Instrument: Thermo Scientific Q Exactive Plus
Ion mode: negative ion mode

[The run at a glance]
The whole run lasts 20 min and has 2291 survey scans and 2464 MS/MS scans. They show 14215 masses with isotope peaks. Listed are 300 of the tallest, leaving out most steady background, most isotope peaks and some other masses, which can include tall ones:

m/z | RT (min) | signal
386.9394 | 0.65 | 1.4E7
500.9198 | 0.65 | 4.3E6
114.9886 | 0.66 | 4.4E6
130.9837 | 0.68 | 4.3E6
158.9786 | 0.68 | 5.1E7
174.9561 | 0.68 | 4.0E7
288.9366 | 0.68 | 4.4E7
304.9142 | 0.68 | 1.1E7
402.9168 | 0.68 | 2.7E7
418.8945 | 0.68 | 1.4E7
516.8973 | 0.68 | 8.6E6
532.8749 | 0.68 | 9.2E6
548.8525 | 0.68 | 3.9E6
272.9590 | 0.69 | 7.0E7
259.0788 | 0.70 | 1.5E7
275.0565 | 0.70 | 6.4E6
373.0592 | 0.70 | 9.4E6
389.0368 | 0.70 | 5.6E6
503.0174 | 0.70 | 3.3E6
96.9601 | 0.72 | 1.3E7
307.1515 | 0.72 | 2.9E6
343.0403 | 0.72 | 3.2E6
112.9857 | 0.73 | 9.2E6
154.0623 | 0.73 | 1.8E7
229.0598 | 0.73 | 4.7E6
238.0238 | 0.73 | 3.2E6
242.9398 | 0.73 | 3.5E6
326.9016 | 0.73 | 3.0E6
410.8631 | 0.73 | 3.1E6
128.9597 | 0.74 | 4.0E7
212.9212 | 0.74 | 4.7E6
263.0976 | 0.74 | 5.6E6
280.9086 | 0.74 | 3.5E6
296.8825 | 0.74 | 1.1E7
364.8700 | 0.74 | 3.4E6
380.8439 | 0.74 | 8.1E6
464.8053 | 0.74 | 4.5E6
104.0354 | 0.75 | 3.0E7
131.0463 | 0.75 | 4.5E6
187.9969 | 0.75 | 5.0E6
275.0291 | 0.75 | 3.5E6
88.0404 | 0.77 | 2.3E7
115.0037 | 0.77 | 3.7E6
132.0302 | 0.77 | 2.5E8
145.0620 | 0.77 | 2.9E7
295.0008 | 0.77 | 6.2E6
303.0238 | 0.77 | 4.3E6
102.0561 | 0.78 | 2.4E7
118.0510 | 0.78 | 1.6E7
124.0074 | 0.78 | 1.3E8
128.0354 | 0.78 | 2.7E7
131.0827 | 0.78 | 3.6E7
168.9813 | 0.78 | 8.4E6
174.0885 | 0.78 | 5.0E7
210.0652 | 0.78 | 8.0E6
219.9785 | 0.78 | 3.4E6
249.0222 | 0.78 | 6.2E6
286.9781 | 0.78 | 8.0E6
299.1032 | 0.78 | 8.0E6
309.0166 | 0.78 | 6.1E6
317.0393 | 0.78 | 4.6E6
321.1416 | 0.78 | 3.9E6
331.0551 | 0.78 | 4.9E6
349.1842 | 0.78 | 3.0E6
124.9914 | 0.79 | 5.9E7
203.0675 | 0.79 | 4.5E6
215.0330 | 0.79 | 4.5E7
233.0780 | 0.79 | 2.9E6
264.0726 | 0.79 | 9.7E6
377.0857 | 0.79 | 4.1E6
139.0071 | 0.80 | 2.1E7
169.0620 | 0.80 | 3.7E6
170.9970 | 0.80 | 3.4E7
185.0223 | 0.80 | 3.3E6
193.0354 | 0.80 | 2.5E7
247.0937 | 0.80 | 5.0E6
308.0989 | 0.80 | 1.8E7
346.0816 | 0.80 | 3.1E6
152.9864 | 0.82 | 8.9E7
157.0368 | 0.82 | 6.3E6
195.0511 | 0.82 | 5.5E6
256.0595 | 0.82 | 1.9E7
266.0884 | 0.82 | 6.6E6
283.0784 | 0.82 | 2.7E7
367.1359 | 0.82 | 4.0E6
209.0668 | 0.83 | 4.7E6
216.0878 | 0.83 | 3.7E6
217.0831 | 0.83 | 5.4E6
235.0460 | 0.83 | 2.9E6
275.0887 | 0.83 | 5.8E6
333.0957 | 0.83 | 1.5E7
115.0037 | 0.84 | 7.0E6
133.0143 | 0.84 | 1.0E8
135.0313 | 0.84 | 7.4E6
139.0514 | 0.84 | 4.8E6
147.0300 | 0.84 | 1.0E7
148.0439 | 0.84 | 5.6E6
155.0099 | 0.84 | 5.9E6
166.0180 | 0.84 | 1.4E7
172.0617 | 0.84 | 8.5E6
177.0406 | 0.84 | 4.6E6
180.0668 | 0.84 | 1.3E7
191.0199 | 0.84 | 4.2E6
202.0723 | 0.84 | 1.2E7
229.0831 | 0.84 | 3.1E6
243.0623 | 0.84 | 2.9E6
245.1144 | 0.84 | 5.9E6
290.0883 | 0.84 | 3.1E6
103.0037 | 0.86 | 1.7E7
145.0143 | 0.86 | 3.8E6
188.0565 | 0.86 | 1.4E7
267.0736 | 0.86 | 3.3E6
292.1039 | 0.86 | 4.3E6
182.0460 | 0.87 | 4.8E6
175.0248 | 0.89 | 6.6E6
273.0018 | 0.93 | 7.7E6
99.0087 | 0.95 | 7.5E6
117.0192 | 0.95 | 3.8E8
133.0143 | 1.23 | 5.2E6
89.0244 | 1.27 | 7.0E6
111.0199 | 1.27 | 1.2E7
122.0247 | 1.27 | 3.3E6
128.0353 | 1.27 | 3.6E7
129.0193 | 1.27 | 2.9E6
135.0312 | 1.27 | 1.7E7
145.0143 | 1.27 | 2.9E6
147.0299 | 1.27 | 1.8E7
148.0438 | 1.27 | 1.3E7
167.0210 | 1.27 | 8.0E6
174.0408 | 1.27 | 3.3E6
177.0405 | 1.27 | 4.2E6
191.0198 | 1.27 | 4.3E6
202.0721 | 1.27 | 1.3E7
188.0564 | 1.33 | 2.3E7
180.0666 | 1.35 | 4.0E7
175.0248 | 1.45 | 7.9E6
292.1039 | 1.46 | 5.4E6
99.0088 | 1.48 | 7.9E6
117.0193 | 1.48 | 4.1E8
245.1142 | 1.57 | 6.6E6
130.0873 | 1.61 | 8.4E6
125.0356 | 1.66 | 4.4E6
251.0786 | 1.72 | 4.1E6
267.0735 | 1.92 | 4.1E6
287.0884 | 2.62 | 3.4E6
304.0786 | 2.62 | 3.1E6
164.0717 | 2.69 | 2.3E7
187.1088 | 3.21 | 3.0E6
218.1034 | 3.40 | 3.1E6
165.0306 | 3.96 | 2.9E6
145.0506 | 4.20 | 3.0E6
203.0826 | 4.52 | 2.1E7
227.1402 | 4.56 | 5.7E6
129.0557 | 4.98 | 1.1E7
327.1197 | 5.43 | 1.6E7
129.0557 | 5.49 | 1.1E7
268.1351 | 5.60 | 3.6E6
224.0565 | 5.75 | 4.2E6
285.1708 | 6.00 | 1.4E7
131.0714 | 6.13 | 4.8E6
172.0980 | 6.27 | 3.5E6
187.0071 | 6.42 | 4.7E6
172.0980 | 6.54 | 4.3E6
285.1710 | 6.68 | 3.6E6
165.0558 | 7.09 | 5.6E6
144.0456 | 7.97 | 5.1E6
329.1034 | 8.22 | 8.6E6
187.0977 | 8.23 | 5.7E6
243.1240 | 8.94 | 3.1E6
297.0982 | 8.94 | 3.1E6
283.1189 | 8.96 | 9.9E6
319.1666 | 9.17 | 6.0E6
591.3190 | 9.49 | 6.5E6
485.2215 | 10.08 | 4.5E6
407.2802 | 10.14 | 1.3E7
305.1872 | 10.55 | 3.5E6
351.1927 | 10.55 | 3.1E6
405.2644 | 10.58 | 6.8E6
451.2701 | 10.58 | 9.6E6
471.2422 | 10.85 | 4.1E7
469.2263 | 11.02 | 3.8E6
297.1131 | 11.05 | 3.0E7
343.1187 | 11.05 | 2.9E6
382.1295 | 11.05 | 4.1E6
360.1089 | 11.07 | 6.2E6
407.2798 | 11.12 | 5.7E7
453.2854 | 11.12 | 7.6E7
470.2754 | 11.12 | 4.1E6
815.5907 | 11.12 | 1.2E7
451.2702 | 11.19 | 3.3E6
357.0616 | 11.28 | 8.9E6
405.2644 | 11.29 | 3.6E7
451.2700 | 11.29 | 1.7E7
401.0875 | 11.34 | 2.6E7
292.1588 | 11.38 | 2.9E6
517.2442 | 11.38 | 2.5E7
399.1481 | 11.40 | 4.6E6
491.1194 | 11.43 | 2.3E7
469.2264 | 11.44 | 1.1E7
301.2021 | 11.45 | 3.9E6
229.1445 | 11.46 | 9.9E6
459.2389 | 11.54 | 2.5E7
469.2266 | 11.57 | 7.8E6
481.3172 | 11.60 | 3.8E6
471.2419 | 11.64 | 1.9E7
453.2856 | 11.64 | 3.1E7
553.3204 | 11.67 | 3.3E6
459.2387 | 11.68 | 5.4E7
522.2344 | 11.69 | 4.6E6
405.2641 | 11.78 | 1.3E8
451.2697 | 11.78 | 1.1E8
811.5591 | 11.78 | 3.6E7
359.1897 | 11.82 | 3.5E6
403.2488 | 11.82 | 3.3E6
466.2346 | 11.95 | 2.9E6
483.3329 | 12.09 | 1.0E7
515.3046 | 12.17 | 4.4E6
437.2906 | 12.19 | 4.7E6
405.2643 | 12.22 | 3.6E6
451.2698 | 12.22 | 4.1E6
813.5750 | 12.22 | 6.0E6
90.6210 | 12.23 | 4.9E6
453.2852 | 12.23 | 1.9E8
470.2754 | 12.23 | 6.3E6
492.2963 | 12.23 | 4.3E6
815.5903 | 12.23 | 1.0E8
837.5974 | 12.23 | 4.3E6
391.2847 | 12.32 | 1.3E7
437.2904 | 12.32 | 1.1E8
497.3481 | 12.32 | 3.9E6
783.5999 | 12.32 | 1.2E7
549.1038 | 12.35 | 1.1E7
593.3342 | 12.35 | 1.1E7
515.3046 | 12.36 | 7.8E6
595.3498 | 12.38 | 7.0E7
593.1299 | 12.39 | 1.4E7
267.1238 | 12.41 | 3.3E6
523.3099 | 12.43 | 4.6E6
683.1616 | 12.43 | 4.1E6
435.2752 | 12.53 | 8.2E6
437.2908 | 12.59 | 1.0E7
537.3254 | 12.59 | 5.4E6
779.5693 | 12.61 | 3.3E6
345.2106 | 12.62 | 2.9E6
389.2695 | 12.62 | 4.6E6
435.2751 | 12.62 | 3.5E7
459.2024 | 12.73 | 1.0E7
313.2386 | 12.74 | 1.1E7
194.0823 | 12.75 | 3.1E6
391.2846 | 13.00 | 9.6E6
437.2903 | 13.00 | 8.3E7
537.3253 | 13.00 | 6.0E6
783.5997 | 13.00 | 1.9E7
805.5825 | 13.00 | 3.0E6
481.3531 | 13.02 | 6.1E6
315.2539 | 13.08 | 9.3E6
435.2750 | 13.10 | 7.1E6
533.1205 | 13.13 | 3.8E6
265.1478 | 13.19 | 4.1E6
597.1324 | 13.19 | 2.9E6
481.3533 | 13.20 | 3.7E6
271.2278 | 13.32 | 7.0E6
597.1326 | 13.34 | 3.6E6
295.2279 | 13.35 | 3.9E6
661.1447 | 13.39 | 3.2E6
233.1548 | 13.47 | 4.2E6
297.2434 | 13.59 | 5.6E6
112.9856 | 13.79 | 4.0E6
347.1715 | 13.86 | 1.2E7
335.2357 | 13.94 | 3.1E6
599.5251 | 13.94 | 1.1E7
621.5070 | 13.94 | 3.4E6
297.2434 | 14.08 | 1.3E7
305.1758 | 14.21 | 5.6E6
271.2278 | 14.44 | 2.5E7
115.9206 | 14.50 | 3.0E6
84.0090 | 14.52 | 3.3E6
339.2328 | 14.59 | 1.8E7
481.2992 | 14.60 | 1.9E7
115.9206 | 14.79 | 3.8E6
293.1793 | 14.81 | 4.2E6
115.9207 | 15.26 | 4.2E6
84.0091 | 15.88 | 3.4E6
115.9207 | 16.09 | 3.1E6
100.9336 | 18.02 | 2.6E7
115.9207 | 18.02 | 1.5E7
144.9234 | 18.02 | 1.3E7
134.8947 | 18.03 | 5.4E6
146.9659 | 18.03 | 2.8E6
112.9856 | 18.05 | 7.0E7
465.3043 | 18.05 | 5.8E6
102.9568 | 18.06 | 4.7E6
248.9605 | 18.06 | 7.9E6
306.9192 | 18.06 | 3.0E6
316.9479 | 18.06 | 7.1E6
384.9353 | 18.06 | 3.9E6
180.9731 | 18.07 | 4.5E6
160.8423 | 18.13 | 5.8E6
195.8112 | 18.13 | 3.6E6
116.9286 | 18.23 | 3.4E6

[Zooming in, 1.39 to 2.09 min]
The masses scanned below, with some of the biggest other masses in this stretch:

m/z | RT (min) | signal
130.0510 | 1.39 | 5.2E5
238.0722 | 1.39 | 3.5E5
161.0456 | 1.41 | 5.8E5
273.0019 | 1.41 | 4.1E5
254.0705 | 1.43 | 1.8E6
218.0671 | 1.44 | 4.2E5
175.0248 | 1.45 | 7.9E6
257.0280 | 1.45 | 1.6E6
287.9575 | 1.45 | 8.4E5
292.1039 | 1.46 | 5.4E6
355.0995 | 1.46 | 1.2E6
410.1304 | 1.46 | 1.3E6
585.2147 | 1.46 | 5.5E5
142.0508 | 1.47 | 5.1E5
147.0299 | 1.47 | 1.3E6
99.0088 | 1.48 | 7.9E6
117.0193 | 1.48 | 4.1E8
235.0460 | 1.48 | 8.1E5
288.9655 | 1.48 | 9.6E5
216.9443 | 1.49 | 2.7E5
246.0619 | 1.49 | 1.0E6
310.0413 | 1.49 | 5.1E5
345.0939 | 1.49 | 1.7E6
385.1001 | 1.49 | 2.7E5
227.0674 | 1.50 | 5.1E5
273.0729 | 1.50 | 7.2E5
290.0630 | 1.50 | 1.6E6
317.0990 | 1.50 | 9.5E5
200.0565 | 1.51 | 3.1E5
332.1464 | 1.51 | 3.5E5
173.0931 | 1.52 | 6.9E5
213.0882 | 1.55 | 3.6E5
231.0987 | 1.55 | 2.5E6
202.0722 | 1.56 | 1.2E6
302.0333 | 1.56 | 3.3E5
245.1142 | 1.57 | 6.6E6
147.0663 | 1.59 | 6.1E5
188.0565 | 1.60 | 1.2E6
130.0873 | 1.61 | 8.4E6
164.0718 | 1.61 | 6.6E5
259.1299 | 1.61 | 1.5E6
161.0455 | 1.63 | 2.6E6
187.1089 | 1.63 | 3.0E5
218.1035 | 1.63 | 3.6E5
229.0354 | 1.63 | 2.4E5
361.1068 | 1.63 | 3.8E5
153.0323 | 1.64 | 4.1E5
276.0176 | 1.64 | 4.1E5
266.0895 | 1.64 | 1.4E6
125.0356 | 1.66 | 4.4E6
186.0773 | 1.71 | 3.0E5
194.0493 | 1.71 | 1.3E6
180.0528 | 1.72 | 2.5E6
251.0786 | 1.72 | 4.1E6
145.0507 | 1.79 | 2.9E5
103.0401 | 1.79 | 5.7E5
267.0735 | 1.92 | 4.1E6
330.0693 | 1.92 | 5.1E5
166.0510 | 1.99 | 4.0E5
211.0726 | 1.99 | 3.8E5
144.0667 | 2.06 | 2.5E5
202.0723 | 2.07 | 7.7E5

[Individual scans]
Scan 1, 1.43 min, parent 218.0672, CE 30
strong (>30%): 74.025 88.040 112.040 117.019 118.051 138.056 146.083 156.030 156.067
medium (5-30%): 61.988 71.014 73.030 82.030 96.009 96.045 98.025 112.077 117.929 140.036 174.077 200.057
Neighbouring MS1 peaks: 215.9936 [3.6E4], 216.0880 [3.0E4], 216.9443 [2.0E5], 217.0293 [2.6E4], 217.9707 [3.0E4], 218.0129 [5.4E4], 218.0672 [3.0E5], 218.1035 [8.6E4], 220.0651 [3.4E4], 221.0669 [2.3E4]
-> The ion is C8H12NO6-. Estimated probability 1.00.
Assigned peaks: 200.057 = C8H10NO5- (loss of H2O); 174.077 = C7H12NO4- (loss of CO2); 156.067 = C7H10NO3- (loss of CH2O3); 156.030 = C6H6NO4- (loss of C2H6O2); 146.083 = C6H12NO3- (loss of C2O3); 140.036 = C6H6NO3- (loss of C2H6O3); 138.056 = C7H8NO2- (loss of CH4O4); 118.051 = C4H8NO3-; 117.019 = C4H5O4-; 112.077 = C6H10NO-; 112.040 = C5H6NO2-; 98.025 = C4H4NO2-; 96.045 = C5H6NO-; 96.009 = C4H2NO2-; 88.040 = C3H6NO2-; 82.030 = C4H4NO-; 74.025 = C2H4NO2-; 73.030 = C3H5O2-; 71.014 = C3H3O2-

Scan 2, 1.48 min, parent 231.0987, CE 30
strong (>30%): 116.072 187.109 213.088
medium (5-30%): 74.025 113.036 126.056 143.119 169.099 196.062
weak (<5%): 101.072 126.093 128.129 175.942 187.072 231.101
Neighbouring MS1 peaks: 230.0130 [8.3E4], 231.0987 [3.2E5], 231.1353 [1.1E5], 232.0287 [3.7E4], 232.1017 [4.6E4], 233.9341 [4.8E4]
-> Likely Aspartyl-Valine, CC(C)C(NC(=O)C(N)CC(=O)O)C(=O)O or a close isomer (C9H16N2O5, [M-H]-). Estimated probability 0.78.
Assigned peaks: 231.101 = precursor; 213.088 = C9H13N2O4- (loss of H2O); 196.062 = C9H10NO4- (loss of H2O + NH3); 187.109 = C8H15N2O3- (loss of CO2); 187.072 = C7H11N2O4- (loss of C2H4O); 169.099 = C8H13N2O2- (loss of CH2O3); 143.119 = C7H15N2O- (loss of C2O4); 126.056 = C6H8NO2-; 116.072 = C5H10NO2-; 113.036 = C4H5N2O2-; 101.072 = C4H9N2O-; 74.025 = C2H4NO2-

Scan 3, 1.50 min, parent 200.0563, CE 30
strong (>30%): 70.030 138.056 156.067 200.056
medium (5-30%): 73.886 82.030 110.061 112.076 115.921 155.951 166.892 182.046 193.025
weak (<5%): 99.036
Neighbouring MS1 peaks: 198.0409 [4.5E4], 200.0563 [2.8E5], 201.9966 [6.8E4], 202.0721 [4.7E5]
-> Tentatively 2-(prop-2-enoylamino)pentanedioic acid, C=CC(=O)NC(CCC(=O)O)C(=O)O (C8H11NO5, [M-H]-). Estimated probability 0.53. Likely class: Carboxylic acids and derivatives.
Structure candidates for C8H11NO5 [M-H]-, most likely first: 53% 2-(prop-2-enoylamino)pentanedioic acid, C=CC(=O)NC(CCC(=O)O)C(=O)O; 3% O=CC=CNC(CCC(=O)O)C(=O)O (in silico); 44% not listed
Assigned peaks: 200.056 = precursor; 182.046 = C8H8NO4- (loss of H2O); 156.067 = C7H10NO3- (loss of CO2); 138.056 = C7H8NO2- (loss of CH2O3); 112.076 = C6H10NO- (loss of C2O4); 110.061 = C6H8NO- (loss of C2H2O4); 82.030 = C4H4NO-; 70.030 = C3H4NO-

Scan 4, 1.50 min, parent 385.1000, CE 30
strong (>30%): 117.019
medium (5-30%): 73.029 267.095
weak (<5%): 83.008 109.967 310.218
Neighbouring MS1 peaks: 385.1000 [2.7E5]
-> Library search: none. Tentative formulas, best first: C14H17N4O9- 0.54. Top candidate: [M-H]- of C14H18N4O9. If C14H17N4O9-: assigned product ions: 117.019 C4H5O4-, 73.029 C3H5O2-.

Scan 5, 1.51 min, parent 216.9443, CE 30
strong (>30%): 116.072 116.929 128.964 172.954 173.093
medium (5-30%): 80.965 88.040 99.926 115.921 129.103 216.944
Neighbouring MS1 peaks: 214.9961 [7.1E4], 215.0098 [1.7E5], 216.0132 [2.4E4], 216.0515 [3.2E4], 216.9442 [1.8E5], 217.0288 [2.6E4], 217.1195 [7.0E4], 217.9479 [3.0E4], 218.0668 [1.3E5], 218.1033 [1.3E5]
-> Likely inorganic or metal-containing ion. Estimated probability 0.80.

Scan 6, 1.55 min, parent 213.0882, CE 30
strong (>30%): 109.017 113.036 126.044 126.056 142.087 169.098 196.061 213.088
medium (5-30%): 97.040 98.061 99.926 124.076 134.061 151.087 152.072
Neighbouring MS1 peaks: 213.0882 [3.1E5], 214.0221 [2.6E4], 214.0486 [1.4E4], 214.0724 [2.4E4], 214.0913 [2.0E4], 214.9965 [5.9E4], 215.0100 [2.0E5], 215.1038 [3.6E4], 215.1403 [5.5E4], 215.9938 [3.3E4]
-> Appears at about the same time as scan 2, and the two masses fit one molecule, C9H16N2O5, as [M-H]- there and [M-H-H2O]- here. So this ion is probably C9H13N2O4-.
Assigned peaks: 213.088 = precursor; 196.061 = C9H10NO4- (loss of NH3); 169.098 = C8H13N2O2- (loss of CO2); 152.072 = C8H10NO2- (loss of CH3NO2); 151.087 = C8H11N2O- (loss of CH2O3); 142.087 = C7H12NO2- (loss of C2HNO2); 134.061 = C8H8NO- (loss of CH5NO3); 126.056 = C6H8NO2- (loss of C3H5NO2); 126.044 = C5H6N2O2-•; 124.076 = C7H10NO- (loss of C2H3NO3); 113.036 = C4H5N2O2-; 109.017 = C5H3NO2-•; 98.061 = C5H8NO-; 97.040 = C4H5N2O-

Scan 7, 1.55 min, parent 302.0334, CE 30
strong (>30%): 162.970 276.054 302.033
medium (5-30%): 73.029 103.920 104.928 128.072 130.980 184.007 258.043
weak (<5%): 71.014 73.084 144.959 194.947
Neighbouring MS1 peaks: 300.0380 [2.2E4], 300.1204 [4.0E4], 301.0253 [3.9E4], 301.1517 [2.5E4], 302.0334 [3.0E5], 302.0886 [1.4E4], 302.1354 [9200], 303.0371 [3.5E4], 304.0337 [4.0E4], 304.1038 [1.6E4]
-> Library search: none. No confident formula. Losses from the precursor: CO2 to 258.043.

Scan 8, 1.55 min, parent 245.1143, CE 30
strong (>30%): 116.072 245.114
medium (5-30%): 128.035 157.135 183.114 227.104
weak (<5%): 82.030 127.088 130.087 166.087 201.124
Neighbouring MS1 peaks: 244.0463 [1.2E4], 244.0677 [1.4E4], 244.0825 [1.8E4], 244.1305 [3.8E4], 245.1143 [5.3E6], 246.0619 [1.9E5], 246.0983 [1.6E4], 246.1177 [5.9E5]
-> C10H18N2O5, [M-H]-: Val-Glu or an isomer (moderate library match). CC(C)C(N)C(=O)NC(CCC(=O)O)C(=O)O.
Assigned peaks: 245.114 = precursor; 227.104 = C10H15N2O4- (loss of H2O); 201.124 = C9H17N2O3- (loss of CO2); 183.114 = C9H15N2O2- (loss of CH2O3); 157.135 = C8H17N2O- (loss of C2O4); 128.035 = C5H6NO3-; 116.072 = C5H10NO2-

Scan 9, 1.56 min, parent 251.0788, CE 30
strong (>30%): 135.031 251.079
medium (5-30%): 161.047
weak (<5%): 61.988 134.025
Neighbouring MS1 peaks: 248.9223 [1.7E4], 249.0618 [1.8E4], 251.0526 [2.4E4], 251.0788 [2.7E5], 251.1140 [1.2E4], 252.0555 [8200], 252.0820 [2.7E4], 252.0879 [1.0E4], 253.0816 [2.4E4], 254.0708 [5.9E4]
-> The ion is C10H11N4O4-. Estimated probability 1.00.
Assigned peaks: 251.079 = precursor; 161.047 = C7H5N4O- (loss of C3H6O3); 135.031 = C5H3N4O-

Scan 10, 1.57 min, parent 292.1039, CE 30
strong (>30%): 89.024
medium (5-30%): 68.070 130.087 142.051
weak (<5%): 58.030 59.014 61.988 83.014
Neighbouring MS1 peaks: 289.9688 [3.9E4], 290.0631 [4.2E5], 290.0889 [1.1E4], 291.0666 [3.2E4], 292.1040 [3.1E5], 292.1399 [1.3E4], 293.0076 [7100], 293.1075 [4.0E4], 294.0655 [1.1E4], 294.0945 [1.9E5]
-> C11H18NO8-; most likely C11H19NO8 as [M-H]-. No structure assigned. Estimated probability 0.97.
Structure candidates for C11H19NO8 [M-H]-, most likely first: 75% N-Acetylmuramic acid, CC(=O)NC(C=O)C(OC(C)C(=O)O)C(O)C(O)CO; 3% CC(=O)OC1OC(CO)C(O)C(OC(C)C(=O)O)C1N; 22% not listed
Assigned peaks: 142.051 = C6H8NO3-; 130.087 = C6H12NO2-; 89.024 = C3H5O3-; 83.014 = C4H3O2-

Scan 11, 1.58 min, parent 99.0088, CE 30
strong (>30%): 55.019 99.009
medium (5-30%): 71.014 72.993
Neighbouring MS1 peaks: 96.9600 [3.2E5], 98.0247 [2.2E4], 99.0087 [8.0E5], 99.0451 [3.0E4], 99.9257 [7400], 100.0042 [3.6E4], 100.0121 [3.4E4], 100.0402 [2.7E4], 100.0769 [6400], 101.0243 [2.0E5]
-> C4H3O3-; most likely C4H4O3 as [M-H]-. No structure assigned. Estimated probability 0.89.
Structure candidates for C4H4O3 [M-H]-, most likely first: 37% Succinic anhydride, O=C1CCC(=O)O1; 12% 2-hydroxybut-3-ynoic acid, C#CC(O)C(=O)O; 51% not listed
Assigned peaks: 99.009 = precursor; 72.993 = C2HO3- (loss of C2H2); 71.014 = C3H3O2- (loss of CO); 55.019 = C3H3O- (loss of CO2)

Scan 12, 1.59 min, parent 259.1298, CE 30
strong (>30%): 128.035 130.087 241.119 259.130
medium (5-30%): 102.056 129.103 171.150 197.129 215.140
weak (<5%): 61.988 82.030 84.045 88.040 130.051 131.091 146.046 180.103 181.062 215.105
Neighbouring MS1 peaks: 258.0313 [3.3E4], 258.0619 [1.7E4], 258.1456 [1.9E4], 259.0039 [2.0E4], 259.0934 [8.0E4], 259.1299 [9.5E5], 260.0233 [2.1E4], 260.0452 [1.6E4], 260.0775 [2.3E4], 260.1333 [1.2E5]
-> The ion is C11H19N2O5-. Estimated probability 1.00.
Assigned peaks: 259.130 = precursor; 241.119 = C11H17N2O4- (loss of H2O); 215.140 = C10H19N2O3- (loss of CO2); 197.129 = C10H17N2O2- (loss of CH2O3); 171.150 = C9H19N2O- (loss of C2O4); 146.046 = C5H8NO4-; 130.087 = C6H12NO2-; 130.051 = C5H8NO3-; 129.103 = C6H13N2O-; 128.035 = C5H6NO3-; 102.056 = C4H8NO2-

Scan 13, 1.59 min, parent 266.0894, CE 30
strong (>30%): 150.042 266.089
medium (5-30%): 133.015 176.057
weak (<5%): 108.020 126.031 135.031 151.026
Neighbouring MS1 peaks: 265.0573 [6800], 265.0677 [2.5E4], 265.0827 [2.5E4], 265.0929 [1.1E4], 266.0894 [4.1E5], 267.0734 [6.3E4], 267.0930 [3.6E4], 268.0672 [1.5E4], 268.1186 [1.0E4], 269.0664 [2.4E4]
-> Neutral formula C10H13N5O4 ([M-H]-); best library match 2'-Deoxyguanosine, SMILES N=c1nc(O)c2ncn(C3CC(O)C(CO)O3)c2[nH]1.
Assigned peaks: 266.089 = precursor; 176.057 = C7H6N5O- (loss of C3H6O3); 150.042 = C5H4N5O- (piece *n1cnc2c(O)nc(=N)[nH]c21); 108.020 = C4H2N3O-

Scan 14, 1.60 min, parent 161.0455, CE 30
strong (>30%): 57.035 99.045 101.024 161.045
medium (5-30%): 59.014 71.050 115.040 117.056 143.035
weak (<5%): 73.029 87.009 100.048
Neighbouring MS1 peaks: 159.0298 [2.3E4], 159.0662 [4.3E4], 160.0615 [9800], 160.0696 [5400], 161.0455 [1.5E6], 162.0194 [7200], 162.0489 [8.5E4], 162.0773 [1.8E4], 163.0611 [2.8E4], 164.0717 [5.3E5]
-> The ion is C6H9O5-. Estimated probability 1.00.
Assigned peaks: 161.045 = precursor; 143.035 = C6H7O4- (loss of H2O); 117.056 = C5H9O3- (loss of CO2); 115.040 = C5H7O3- (loss of CH2O2); 101.024 = C4H5O3- (loss of C2H4O2); 99.045 = C5H7O2- (loss of CH2O3); 73.029 = C3H5O2- (loss of C3H4O3); 71.050 = C4H7O- (loss of C2H2O4); 59.014 = C2H3O2-; 57.035 = C3H5O-

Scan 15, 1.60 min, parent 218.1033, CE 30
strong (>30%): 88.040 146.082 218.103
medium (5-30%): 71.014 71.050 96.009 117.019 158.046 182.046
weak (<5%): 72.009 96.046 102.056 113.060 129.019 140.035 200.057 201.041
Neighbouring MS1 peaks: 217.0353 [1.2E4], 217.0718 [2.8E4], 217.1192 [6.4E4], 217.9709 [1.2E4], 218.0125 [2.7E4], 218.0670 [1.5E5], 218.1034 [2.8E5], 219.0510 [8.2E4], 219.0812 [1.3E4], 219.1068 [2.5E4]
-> pantothenic acid, CC(C)(CO)C(O)C(=O)NCCC(=O)O; C9H17NO5, [M-H]-. No standard was run. Estimated probability 0.94.
Structure candidates for C9H17NO5 [M-H]-, most likely first: 94% pantothenic acid, CC(C)(CO)C(O)C(=O)NCCC(=O)O; 6% not listed
Assigned peaks: 218.103 = precursor; 158.046 = C6H8NO4- (loss of C3H8O); 146.082 = C6H12NO3- (piece *NC(=O)C(O)C(C)(C)CO); 117.019 = C4H5O4-; 96.009 = C4H2NO2-; 88.040 = C3H6NO2-; 71.050 = C4H7O- (piece *C(C)(C)CO); 71.014 = C3H3O2-

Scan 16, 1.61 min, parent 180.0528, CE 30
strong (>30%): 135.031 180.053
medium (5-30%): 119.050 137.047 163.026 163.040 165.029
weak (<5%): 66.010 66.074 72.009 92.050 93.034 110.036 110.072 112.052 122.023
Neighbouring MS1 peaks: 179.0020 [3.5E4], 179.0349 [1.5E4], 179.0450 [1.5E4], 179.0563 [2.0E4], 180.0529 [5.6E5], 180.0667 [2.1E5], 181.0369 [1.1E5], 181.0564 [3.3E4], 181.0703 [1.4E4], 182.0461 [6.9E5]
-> C6H6N5O2-; most likely C6H7N5O2 as [M-H]-. No structure assigned. Estimated probability 0.99.
Structure candidates for C6H7N5O2 [M-H]-, most likely first: 22% 2-imino-7-methyl-3H-purine-6,8-diol, Cn1c(=O)[nH]c2[nH]c(N)nc(=O)c21; 19% 2-amino-9-methyl-1,7-dihydropurine-6,8-dione, Cn1c(=O)[nH]c2c(=O)[nH]c(N)nc21; 8% 2-amino-3-methyl-7,9-dihydropurine-6,8-dione, Cn1c(N)nc(=O)c2[nH]c(=O)[nH]c21; 8% Cn1c(=O)[nH]c2c(N)[nH]c(=O)nc21; 4% 2-amino-4a,5,7,8-tetrahydropteridine-4,6-dione, NC1=NC(=O)C2NC(=O)CNC2=N1; 39% not listed
Assigned peaks: 180.053 = precursor; 137.047 = C5H5N4O- (loss of HNCO); 135.031 = C5H3N4O- (loss of CH3NO); 110.036 = C4H4N3O- (loss of C2H2N2O); 72.009 = C2H2NO2-

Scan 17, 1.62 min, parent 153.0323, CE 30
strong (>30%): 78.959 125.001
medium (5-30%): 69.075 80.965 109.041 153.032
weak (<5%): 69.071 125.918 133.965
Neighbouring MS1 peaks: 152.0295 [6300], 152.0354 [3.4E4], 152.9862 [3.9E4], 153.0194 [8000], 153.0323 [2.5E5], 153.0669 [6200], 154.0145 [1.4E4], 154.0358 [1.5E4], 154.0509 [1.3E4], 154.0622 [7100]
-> C4H10O4P-; most likely C4H11O4P as [M-H]-. No structure assigned. Estimated probability 0.90.
Structure candidates for C4H11O4P [M-H]-, most likely first: 19% Diethyl hydrogen phosphate, CCOP(=O)(O)OCC; 81% not listed
Assigned peaks: 153.032 = precursor; 125.001 = C2H6O4P- (loss of C2H4); 78.959 = O3P- (loss of C4H10O)

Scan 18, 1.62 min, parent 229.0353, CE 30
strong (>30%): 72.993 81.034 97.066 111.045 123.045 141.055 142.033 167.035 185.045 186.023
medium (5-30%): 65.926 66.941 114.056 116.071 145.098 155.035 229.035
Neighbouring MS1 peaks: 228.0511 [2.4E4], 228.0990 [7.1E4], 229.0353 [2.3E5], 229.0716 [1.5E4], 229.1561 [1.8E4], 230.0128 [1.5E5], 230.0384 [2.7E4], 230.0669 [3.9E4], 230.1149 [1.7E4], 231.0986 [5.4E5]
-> C9H9O7-; most likely C9H10O7 as [M-H]-. No structure assigned. Estimated probability 0.98.
Assigned peaks: 229.035 = precursor; 185.045 = C8H9O5- (loss of CO2); 167.035 = C8H7O4- (loss of CH2O3); 155.035 = C7H7O4- (loss of C2H2O3); 141.055 = C7H9O3- (loss of C2O4); 123.045 = C7H7O2-; 111.045 = C6H7O2-; 97.066 = C6H9O-; 81.034 = C5H5O-; 72.993 = C2HO3-

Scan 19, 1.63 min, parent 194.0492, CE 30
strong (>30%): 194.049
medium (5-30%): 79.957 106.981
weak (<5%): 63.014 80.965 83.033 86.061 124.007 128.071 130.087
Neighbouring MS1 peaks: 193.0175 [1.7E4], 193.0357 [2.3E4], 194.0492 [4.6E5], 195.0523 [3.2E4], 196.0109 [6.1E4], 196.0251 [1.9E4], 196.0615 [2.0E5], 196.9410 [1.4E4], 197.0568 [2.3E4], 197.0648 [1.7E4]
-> The ion is C6H12NO4S-. Estimated probability 1.00.
Assigned peaks: 194.049 = precursor; 130.087 = C6H12NO2- (loss of O2S); 128.071 = C6H10NO2- (loss of H2O2S); 124.007 = C2H6NO3S- (loss of C4H6O); 106.981 = C2H3O3S- (loss of C4H9NO); 86.061 = C4H8NO-; 80.965 = HO3S-

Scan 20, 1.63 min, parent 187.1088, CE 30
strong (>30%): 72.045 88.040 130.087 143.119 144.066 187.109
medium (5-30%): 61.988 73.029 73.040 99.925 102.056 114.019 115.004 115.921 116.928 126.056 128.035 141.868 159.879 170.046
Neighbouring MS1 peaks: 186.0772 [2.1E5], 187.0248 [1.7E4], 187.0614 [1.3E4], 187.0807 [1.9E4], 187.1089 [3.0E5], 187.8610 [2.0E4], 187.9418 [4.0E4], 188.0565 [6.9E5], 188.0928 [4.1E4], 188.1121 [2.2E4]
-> C8H15N2O3-; most likely C8H16N2O3 as [M-H]-. No structure assigned. Estimated probability 0.97.
Structure candidates for C8H16N2O3 [M-H]-, most likely first: 6% Gly-Ile, CCC(C)C(NC(=O)CN)C(=O)O; 4% Gly-Leu, CC(C)CC(NC(=O)CN)C(=O)O; 90% not listed
Assigned peaks: 187.109 = precursor; 144.066 = C6H10NO3- (loss of C2H5N); 143.119 = C7H15N2O- (loss of CO2); 130.087 = C6H12NO2- (loss of C2H3NO); 128.035 = C5H6NO3- (loss of C3H9N); 126.056 = C6H8NO2- (loss of C2H7NO); 114.019 = C4H4NO3- (loss of C4H11N); 102.056 = C4H8NO2- (loss of C4H7NO); 88.040 = C3H6NO2- (loss of C5H9NO); 73.040 = C2H5N2O-; 73.029 = C3H5O2-; 72.045 = C3H6NO-

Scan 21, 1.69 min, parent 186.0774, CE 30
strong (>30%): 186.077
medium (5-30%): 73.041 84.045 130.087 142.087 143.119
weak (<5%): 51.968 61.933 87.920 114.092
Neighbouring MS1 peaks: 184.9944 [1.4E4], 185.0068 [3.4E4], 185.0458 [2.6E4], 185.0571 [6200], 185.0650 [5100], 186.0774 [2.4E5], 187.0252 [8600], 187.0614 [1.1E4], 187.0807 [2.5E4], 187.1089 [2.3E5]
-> C8H12NO4-; most likely C8H13NO4 as [M-H]-. No structure assigned. Estimated probability 0.91.
Structure candidates for C8H13NO4 [M-H]-, most likely first: 7% CC(C)CC(NC(=O)C=O)C(=O)O (in silico); 7% CCC(C)C(NC(=O)C=O)C(=O)O (in silico); 86% not listed
Assigned peaks: 186.077 = precursor; 142.087 = C7H12NO2- (loss of CO2); 130.087 = C6H12NO2- (loss of C2O2); 114.092 = C6H12NO- (loss of C2O3); 84.045 = C4H6NO-

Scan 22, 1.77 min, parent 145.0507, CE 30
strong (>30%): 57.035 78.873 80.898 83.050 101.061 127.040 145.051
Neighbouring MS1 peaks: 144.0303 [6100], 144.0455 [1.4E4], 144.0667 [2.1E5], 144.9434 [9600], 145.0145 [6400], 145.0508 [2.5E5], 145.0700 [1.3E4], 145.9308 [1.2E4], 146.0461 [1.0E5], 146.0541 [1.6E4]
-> The ion is C6H9O4-. Estimated probability 1.00.
Assigned peaks: 145.051 = precursor; 127.040 = C6H7O3- (loss of H2O); 101.061 = C5H9O2- (loss of CO2); 83.050 = C5H7O- (loss of CH2O3); 57.035 = C3H5O- (loss of C3H4O3)

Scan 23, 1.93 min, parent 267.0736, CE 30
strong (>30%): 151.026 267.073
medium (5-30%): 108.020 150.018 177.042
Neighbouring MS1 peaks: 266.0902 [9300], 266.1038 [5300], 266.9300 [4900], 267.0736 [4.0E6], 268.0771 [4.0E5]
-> C10H11N4O5-; most likely C10H12N4O5 as [M-H]-. No structure assigned. Estimated probability 1.00.
Structure candidates for C10H12N4O5 [M-H]-, most likely first: 14% O=c1[nH]c(=O)c2ncn(C3CC(O)C(CO)O3)c2[nH]1; 11% xanthosine, O=c1nc(O)c2c(ncn2C2CC(O)C(CO)O2)[nH]1; 4% O=c1[nH]c2ncn(C3CC(O)C(CO)O3)c(=O)c2[nH]1; 71% not listed
Assigned peaks: 267.073 = precursor; 177.042 = C7H5N4O2- (loss of C3H6O3); 151.026 = C5H3N4O2-; 108.020 = C4H2N3O-

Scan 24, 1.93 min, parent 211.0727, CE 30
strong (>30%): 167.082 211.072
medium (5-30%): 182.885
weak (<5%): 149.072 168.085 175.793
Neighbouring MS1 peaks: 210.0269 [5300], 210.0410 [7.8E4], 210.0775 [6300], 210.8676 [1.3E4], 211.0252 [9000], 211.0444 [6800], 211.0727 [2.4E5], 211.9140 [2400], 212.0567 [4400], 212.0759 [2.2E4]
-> C9H11N2O4-; most likely C9H12N2O4 as [M-H]-. No structure assigned. Estimated probability 0.98.
Assigned peaks: 211.072 = precursor; 167.082 = C8H11N2O2- (loss of CO2); 149.072 = C8H9N2O- (loss of CH2O3)

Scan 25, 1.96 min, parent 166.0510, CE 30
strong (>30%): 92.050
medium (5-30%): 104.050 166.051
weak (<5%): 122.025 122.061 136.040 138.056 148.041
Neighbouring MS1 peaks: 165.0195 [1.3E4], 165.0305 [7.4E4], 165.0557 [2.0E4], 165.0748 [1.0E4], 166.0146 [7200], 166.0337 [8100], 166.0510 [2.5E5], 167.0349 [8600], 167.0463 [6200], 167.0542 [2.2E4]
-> C8H8NO3-; most likely C8H9NO3 as [M-H]-. No structure assigned. Estimated probability 0.98.
Assigned peaks: 166.051 = precursor; 136.040 = C7H6NO2- (loss of CH2O); 104.050 = C7H6N- (loss of CH2O3); 92.050 = C6H6N- (loss of C2H2O3)

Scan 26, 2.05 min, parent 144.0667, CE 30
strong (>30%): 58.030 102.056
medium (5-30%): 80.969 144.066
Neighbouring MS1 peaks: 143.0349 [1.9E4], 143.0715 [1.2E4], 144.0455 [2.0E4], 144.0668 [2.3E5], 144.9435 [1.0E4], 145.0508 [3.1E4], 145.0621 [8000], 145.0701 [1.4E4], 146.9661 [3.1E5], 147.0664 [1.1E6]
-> C6H10NO3-; most likely C6H11NO3 as [M-H]-. No structure assigned. Estimated probability 0.92.
Structure candidates for C6H11NO3 [M-H]-, most likely first: 41% 4-acetamidobutanoate, CC(=O)NCCCC(=O)O; 17% 2-acetamidobutanoic acid, CCC(NC(C)=O)C(=O)O; 42% not listed
Assigned peaks: 144.066 = precursor; 102.056 = C4H8NO2- (loss of C2H2O); 58.030 = C2H4NO- (loss of C4H6O2)

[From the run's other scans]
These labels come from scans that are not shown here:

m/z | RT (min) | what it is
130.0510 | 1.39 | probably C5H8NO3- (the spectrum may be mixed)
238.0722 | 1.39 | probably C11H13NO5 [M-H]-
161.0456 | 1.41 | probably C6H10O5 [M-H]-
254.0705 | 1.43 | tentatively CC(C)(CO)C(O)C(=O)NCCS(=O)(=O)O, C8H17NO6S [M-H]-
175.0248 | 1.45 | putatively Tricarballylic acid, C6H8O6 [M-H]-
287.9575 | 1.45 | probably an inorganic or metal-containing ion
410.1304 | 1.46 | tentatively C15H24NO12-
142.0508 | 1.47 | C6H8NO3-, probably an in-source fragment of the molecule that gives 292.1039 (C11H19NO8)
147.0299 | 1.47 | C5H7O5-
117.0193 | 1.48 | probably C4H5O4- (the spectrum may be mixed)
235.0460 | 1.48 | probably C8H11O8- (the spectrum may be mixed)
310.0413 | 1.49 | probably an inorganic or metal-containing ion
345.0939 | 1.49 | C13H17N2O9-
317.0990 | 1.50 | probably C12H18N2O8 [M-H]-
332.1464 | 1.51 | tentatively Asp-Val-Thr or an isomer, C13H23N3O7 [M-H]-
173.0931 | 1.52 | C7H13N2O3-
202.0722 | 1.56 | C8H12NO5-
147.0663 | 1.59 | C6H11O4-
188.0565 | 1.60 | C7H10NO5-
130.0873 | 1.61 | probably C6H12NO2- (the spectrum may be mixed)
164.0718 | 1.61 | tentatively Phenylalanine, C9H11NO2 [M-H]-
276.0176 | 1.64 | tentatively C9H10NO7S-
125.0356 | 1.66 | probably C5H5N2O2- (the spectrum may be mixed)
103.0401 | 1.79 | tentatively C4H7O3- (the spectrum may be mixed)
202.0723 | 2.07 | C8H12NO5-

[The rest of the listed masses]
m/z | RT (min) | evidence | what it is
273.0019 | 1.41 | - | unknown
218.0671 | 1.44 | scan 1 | C8H12NO6-
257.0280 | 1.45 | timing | probably [M-H+CH3COONa]- of the molecule that gives 175.0248 (putatively Tricarballylic acid)
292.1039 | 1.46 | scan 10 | probably C11H19NO8 [M-H]-
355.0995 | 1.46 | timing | probably [M+NO3]- of the molecule that gives 292.1039 (C11H19NO8)
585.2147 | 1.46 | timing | probably [2M-H]- of the molecule that gives 292.1039 (C11H19NO8)
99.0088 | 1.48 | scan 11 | probably C4H4O3 [M-H]-
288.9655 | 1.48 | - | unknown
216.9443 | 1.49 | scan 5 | probably an inorganic or metal-containing ion
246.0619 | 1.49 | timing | probably [M+HCOO]- of the molecule that gives 200.0565 (tentatively 2-(prop-2-enoylamino)pentanedioic acid)
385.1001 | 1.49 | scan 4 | unknown
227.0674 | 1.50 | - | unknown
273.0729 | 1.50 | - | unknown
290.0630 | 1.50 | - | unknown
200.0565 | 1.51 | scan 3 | tentatively 2-(prop-2-enoylamino)pentanedioic acid, C8H11NO5 [M-H]-
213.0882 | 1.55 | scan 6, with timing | probably [M-H-H2O]- of the molecule that gives 231.0987 (likely Aspartyl-Valine or an isomer)
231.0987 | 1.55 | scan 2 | likely Aspartyl-Valine or an isomer, C9H16N2O5 [M-H]-
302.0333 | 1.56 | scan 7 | unknown
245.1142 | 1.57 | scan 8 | tentatively Val-Glu or an isomer, C10H18N2O5 [M-H]-
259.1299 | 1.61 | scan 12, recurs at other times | C11H19N2O5- (perhaps background, or a peak's tail)
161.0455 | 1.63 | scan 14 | C6H9O5-
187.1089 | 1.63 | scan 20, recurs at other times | probably C8H16N2O3 [M-H]- (perhaps background, or a peak's tail)
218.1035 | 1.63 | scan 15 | pantothenic acid, C9H17NO5 [M-H]-
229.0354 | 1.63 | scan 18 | probably C9H10O7 [M-H]-
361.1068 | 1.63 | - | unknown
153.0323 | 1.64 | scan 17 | probably C4H11O4P [M-H]-
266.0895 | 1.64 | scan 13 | putatively 2'-Deoxyguanosine, C10H13N5O4 [M-H]-
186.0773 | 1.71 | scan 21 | probably C8H13NO4 [M-H]-
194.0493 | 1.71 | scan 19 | C6H12NO4S-
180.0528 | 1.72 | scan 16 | probably C6H7N5O2 [M-H]-
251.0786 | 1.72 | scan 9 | C10H11N4O4-
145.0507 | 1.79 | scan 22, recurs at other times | C6H9O4- (perhaps background, or a peak's tail)
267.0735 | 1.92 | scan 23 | probably C10H12N4O5 [M-H]-
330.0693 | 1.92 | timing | probably [M+NO3]- of the molecule that gives 267.0735 (C10H12N4O5)
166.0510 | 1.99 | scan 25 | probably C8H9NO3 [M-H]-
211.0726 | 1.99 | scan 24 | probably C9H12N2O4 [M-H]-
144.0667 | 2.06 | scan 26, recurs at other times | probably C6H11NO3 [M-H]- (perhaps background, or a peak's tail)

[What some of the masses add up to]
- At 1.45 min, 2 masses probably come from one molecule, putatively Tricarballylic acid (C6H8O6): 175.0248 [M-H]- and 257.0280 [M-H+CH3COONa]-.
- At 1.46 min, 4 masses probably come from one molecule, C11H19NO8: 292.1039 [M-H]-, 355.0995 [M+NO3]-, 585.2147 [2M-H]- and 142.0508 fragment.
- At 1.51 min, 2 masses probably come from one molecule, tentatively 2-(prop-2-enoylamino)pentanedioic acid (C8H11NO5): 200.0565 [M-H]- and 246.0619 [M+HCOO]-.
- At 1.55 min, 2 masses probably come from one molecule, likely Aspartyl-Valine or an isomer (C9H16N2O5): 231.0987 [M-H]- and 213.0882 [M-H-H2O]-.
- At 1.92 min, 2 masses probably come from one molecule, C10H12N4O5: 267.0735 [M-H]- and 330.0693 [M+NO3]-.